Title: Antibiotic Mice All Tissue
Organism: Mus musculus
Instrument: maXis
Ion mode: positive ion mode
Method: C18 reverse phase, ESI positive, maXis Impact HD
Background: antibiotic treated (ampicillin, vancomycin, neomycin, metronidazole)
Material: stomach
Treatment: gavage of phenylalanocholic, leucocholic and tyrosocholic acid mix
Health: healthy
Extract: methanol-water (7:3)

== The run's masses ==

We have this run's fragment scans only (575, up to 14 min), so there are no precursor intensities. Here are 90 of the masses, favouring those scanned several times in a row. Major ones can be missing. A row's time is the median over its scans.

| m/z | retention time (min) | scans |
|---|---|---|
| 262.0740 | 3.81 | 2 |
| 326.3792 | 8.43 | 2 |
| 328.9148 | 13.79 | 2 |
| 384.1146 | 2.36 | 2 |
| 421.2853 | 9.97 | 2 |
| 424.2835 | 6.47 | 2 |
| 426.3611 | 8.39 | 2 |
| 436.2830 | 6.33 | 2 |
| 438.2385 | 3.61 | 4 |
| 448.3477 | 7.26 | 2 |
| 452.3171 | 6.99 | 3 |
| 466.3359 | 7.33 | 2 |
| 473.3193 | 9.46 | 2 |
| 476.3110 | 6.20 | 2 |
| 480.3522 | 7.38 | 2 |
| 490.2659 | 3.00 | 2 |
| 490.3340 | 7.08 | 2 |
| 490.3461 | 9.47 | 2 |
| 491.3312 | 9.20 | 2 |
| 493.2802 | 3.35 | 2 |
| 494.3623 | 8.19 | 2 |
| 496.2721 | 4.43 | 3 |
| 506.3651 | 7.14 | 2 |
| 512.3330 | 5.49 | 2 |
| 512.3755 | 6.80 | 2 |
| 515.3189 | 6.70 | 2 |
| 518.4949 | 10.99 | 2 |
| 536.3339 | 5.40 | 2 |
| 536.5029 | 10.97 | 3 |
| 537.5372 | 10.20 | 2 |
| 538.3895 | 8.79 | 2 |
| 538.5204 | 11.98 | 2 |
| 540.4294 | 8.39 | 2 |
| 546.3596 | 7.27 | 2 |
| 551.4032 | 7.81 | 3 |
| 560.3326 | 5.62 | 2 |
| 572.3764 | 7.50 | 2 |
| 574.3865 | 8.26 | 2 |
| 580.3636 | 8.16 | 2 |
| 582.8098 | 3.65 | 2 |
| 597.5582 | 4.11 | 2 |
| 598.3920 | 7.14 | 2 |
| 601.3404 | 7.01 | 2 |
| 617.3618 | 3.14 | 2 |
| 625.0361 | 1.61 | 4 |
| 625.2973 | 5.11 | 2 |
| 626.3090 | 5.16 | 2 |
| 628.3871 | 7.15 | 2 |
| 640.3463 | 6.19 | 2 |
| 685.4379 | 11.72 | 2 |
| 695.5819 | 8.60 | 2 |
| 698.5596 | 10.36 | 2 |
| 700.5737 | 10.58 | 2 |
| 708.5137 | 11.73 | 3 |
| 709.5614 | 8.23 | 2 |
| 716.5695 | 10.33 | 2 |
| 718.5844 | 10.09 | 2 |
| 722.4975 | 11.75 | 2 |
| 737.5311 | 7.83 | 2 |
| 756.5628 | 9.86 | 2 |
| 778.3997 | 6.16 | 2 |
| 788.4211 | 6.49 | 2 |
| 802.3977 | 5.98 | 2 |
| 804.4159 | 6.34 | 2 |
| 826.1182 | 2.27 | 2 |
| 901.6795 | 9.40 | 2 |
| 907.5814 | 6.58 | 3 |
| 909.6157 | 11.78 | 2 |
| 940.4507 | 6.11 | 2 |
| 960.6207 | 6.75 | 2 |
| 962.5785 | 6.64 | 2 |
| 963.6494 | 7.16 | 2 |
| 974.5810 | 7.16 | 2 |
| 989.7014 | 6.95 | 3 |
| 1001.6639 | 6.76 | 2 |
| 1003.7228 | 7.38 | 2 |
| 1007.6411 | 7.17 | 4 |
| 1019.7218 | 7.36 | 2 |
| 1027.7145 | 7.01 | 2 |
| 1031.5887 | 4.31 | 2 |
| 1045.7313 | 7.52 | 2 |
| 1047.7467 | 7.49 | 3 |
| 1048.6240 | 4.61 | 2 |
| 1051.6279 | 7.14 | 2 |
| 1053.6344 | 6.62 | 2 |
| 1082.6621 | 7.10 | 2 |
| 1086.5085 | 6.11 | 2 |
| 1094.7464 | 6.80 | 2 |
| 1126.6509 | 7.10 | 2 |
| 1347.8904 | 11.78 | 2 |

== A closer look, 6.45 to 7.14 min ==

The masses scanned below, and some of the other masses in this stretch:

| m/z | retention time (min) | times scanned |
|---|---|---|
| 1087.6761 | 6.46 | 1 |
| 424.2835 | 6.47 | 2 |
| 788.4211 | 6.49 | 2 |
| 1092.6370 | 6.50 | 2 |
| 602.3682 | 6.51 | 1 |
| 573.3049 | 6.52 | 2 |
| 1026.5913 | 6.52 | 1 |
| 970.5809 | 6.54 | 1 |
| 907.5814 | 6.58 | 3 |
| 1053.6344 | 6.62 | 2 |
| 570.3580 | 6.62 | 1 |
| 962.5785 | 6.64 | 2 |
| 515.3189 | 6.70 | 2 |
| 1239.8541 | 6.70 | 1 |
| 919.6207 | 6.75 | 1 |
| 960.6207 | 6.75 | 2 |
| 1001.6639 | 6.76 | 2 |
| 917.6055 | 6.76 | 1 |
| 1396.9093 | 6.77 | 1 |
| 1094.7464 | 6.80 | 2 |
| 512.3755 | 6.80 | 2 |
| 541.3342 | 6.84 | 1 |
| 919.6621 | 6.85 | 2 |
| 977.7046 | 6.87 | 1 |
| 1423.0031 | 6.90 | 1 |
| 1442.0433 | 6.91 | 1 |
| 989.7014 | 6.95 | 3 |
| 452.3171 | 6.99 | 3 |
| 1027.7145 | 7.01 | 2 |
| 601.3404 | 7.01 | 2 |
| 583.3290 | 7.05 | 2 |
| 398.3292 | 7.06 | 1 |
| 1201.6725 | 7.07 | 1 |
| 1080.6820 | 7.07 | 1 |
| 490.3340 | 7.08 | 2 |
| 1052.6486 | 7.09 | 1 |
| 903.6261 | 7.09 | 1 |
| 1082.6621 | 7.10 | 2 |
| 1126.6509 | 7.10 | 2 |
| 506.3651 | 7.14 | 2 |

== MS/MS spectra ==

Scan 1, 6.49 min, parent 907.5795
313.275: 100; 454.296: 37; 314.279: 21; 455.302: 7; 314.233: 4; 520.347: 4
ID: Tentative composition C42H89N2O14P2+. (p = 0.73) Class: Glycerophospholipids.

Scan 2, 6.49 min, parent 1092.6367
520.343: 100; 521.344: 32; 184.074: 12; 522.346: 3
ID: Tentative composition C56H97NNaO14P2+. This ion alone may not settle the call. Much of the strong signal is not assigned to this ion.

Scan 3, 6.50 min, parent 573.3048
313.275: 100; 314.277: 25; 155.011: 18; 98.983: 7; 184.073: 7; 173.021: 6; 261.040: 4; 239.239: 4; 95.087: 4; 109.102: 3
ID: Likely the lipid LPI 16:0 (C25H49O12P, [M+H]+). (p = 0.89).
Assigned peaks:
  m/z 98.983 H4O4P+
  m/z 239.239 C16H31O+
  m/z 313.275 C19H37O3+

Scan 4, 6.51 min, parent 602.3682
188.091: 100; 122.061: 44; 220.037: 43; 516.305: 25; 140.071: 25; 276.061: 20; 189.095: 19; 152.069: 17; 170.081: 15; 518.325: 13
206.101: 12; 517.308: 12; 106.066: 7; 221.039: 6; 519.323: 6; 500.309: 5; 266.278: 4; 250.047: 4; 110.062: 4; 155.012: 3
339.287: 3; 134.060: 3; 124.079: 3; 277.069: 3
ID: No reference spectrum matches. Formula candidates: C34H52NO8+ 0.29.

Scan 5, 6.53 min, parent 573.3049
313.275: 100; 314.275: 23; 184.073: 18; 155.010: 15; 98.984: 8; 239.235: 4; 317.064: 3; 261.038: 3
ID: Likely the lipid LPI 16:0 (C25H49O12P, [M+H]+). (p = 0.88).
Assigned peaks:
  m/z 98.984 H4O4P+
  m/z 155.010 C3H8O5P+
  m/z 239.235 C16H31O+
  m/z 313.275 C19H37O3+

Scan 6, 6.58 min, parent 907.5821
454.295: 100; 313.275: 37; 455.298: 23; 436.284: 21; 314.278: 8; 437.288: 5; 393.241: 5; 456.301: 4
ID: Composition C42H89N2O14P2+; not identified further. (p = 1.00) Class: Glycerophospholipids.

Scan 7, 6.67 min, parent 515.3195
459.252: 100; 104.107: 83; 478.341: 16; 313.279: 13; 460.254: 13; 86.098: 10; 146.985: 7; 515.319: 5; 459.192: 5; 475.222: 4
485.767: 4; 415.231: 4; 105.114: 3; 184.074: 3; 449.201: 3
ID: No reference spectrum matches. Formula: undetermined. Losses from the precursor: C4H8 to 459.252. Fragments with one fitting formula: 104.107 C5H14NO+, 86.098 C5H12N+. Often a marker: 104.107 (choline); isomers are possible.

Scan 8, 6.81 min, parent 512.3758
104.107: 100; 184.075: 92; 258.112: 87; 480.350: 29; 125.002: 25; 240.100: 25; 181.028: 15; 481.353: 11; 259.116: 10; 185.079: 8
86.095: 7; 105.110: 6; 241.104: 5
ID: C25H55NO7P+; most likely C25H54NO7P as [M+H]+. No structure assigned.

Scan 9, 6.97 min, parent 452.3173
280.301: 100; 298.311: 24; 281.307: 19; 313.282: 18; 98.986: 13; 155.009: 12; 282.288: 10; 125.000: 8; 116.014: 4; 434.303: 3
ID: Tentatively the lipid LPE O-17:1 (C22H46NO6P, [M+H]+). (p = 0.61).
Assigned peaks:
  m/z 98.986 H4O4P+
  m/z 125.000 C2H6O4P+
  m/z 155.009 C3H8O5P+
  m/z 280.301 C19H38N+
  m/z 298.311 C19H40NO+

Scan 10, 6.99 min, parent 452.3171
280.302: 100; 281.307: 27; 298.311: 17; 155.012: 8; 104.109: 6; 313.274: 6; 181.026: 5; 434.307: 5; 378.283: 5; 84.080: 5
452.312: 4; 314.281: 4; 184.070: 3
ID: C22H47NO6P+; most likely C22H46NO6P as [M+H]+. No structure assigned. A better scan would help confirm this. (p = 0.85).
Assigned peaks:
  m/z 84.080 C5H10N+
  m/z 104.109 C5H14NO+
  m/z 280.302 C19H38N+
  m/z 298.311 C19H40NO+
  m/z 313.274 C19H37O3+
  m/z 434.307 C22H45NO5P+
  m/z 452.312 precursor

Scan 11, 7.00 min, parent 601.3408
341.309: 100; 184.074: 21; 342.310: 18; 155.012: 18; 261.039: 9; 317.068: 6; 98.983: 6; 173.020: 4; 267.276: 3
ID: Likely the lipid LPI 18:0 (C27H53O12P, [M+H]+). (p = 0.86).
Assigned peaks:
  m/z 98.983 H4O4P+
  m/z 341.309 C21H41O3+

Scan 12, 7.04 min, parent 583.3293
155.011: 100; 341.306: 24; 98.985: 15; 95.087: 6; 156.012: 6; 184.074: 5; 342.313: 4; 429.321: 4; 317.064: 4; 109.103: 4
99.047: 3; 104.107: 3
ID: Elutes with scan 11, and together they fit one molecule, C27H53O12P, as [M+H]+ there and [M+H-H2O]+ here. Likely the lipid LPI 18:0 (C27H53O12P, [M+H-H2O]+). A better scan would help confirm this. (p = 0.71).
Assigned peaks:
  m/z 95.087 C7H11+
  m/z 98.985 H4O4P+
  m/z 341.306 C21H41O3+
  m/z 429.321 C24H45O6+

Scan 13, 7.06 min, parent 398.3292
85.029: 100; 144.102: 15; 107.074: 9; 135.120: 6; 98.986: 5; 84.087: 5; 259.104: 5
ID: C23H44NO4+; most likely C23H44NO4 as [M]+. No structure assigned. (p = 0.96).
Assigned peaks:
  m/z 85.029 C4H5O2+
  m/z 144.102 C7H14NO2+

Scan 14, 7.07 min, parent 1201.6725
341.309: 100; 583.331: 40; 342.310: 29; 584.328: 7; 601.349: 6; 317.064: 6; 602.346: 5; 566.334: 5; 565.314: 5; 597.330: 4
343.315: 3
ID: Elutes with scan 11, and the two masses fit one molecule, C27H53O12P, as [M+H]+ there and [2M+H]+ here. The ion is then C54H107O24P2+.
Assigned peaks:
  m/z 341.309 C21H41O3+

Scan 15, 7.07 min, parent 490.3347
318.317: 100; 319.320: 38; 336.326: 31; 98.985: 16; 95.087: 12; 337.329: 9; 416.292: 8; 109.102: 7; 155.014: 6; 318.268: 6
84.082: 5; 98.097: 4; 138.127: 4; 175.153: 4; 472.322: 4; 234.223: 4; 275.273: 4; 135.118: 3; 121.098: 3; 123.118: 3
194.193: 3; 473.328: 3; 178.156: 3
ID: Likely the lipid LPE O-20:3 (C25H48NO6P, [M+H]+). (p = 0.71).
Assigned peaks:
  m/z 84.082 C5H10N+
  m/z 95.087 C7H11+
  m/z 98.097 C6H12N+
  m/z 98.985 H4O4P+
  m/z 109.102 C8H13+
  m/z 138.127 C9H16N+
  m/z 318.317 C22H40N+
  m/z 336.326 C22H42NO+
  m/z 416.292 C22H43NO4P+

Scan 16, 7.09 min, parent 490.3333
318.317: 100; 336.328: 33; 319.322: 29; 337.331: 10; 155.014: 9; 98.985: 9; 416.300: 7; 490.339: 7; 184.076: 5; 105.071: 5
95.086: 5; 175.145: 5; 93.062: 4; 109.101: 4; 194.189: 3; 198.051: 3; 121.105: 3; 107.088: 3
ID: C25H49NO6P+; most likely C25H48NO6P as [M+H]+. No structure assigned. (p = 0.82).
Assigned peaks:
  m/z 95.086 C7H11+
  m/z 98.985 H4O4P+
  m/z 105.071 C8H9+
  m/z 184.076 C12H10NO+
  m/z 318.317 C22H40N+
  m/z 336.328 C22H42NO+
Chance of each structure for C25H48NO6P [M+H]+:
  CCC=CCC=CCC=CCCCCCCCCCCNCCOP(=O)(O)OCC(O)CO (in silico) 0.06
  CCCCCCCCC=CCCCCCCCCC#COCC(O)COP(=O)(O)OCCN 0.04
  not listed 0.90

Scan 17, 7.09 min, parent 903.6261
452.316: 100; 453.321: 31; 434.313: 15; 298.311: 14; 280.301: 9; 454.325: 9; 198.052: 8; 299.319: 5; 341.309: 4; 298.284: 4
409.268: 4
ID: Tentative composition C44H93N2O12P2+. This ion alone may not settle the call. (p = 0.52).
Assigned peaks:
  m/z 280.301 C19H38N+
  m/z 298.311 C19H40NO+

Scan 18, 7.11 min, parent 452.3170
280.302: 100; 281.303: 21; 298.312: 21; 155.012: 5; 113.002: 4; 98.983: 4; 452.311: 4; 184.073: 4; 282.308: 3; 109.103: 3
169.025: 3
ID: C22H47NO6P+; most likely C22H46NO6P as [M+H]+. No structure assigned. A better scan would help confirm this. (p = 0.91).
Assigned peaks:
  m/z 98.983 H4O4P+
  m/z 280.302 C19H38N+
  m/z 298.312 C19H40NO+
  m/z 452.311 precursor

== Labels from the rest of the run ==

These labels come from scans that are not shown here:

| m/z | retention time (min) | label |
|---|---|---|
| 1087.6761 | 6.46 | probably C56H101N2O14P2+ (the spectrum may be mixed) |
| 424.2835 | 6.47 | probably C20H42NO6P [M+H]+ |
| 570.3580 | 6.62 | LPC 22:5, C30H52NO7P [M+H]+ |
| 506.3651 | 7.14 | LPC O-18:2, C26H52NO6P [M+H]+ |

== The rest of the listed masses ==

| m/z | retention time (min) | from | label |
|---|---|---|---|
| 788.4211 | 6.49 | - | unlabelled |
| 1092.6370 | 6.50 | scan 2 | tentatively C56H97NNaO14P2+ (the spectrum may be mixed) |
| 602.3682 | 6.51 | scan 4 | unlabelled |
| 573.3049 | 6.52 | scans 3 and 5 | likely LPI 16:0, C25H49O12P [M+H]+ |
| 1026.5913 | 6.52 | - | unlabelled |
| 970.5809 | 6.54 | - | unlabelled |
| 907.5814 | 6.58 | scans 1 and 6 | tentatively C42H89N2O14P2+ |
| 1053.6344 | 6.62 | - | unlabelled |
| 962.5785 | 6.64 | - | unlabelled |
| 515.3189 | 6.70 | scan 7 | unlabelled |
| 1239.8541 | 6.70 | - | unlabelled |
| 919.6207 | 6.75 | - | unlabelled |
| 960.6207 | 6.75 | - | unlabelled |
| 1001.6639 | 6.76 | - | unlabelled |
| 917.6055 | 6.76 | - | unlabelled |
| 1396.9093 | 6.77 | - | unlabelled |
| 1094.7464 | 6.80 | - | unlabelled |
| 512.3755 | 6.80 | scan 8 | probably C25H54NO7P [M+H]+ |
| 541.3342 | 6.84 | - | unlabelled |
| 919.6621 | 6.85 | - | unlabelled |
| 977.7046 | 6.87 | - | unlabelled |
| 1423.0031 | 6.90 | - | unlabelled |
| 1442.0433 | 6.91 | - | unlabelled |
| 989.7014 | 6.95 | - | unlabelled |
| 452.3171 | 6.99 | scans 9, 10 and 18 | tentatively LPE O-17:1, C22H46NO6P [M+H]+ |
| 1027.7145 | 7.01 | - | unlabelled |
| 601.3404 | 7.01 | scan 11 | likely LPI 18:0, C27H53O12P [M+H]+ |
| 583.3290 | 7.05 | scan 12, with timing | probably [M+H-H2O]+ of the molecule that gives 601.3404 (likely LPI 18:0) |
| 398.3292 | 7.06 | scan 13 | probably C23H44NO4 [M]+ |
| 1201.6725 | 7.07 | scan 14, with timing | probably [2M+H]+ of the molecule that gives 601.3404 (likely LPI 18:0) |
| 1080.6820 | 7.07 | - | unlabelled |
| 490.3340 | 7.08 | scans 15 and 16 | likely LPE O-20:3, C25H48NO6P [M+H]+ |
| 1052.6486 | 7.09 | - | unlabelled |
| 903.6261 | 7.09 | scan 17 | tentatively C44H93N2O12P2+ |
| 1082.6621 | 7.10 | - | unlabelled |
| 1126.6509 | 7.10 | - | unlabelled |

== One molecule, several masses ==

- At 7.01 min, 3 masses probably come from one molecule, likely LPI 18:0 (C27H53O12P): 601.3404 [M+H]+, 583.3290 [M+H-H2O]+ and 1201.6725 [2M+H]+.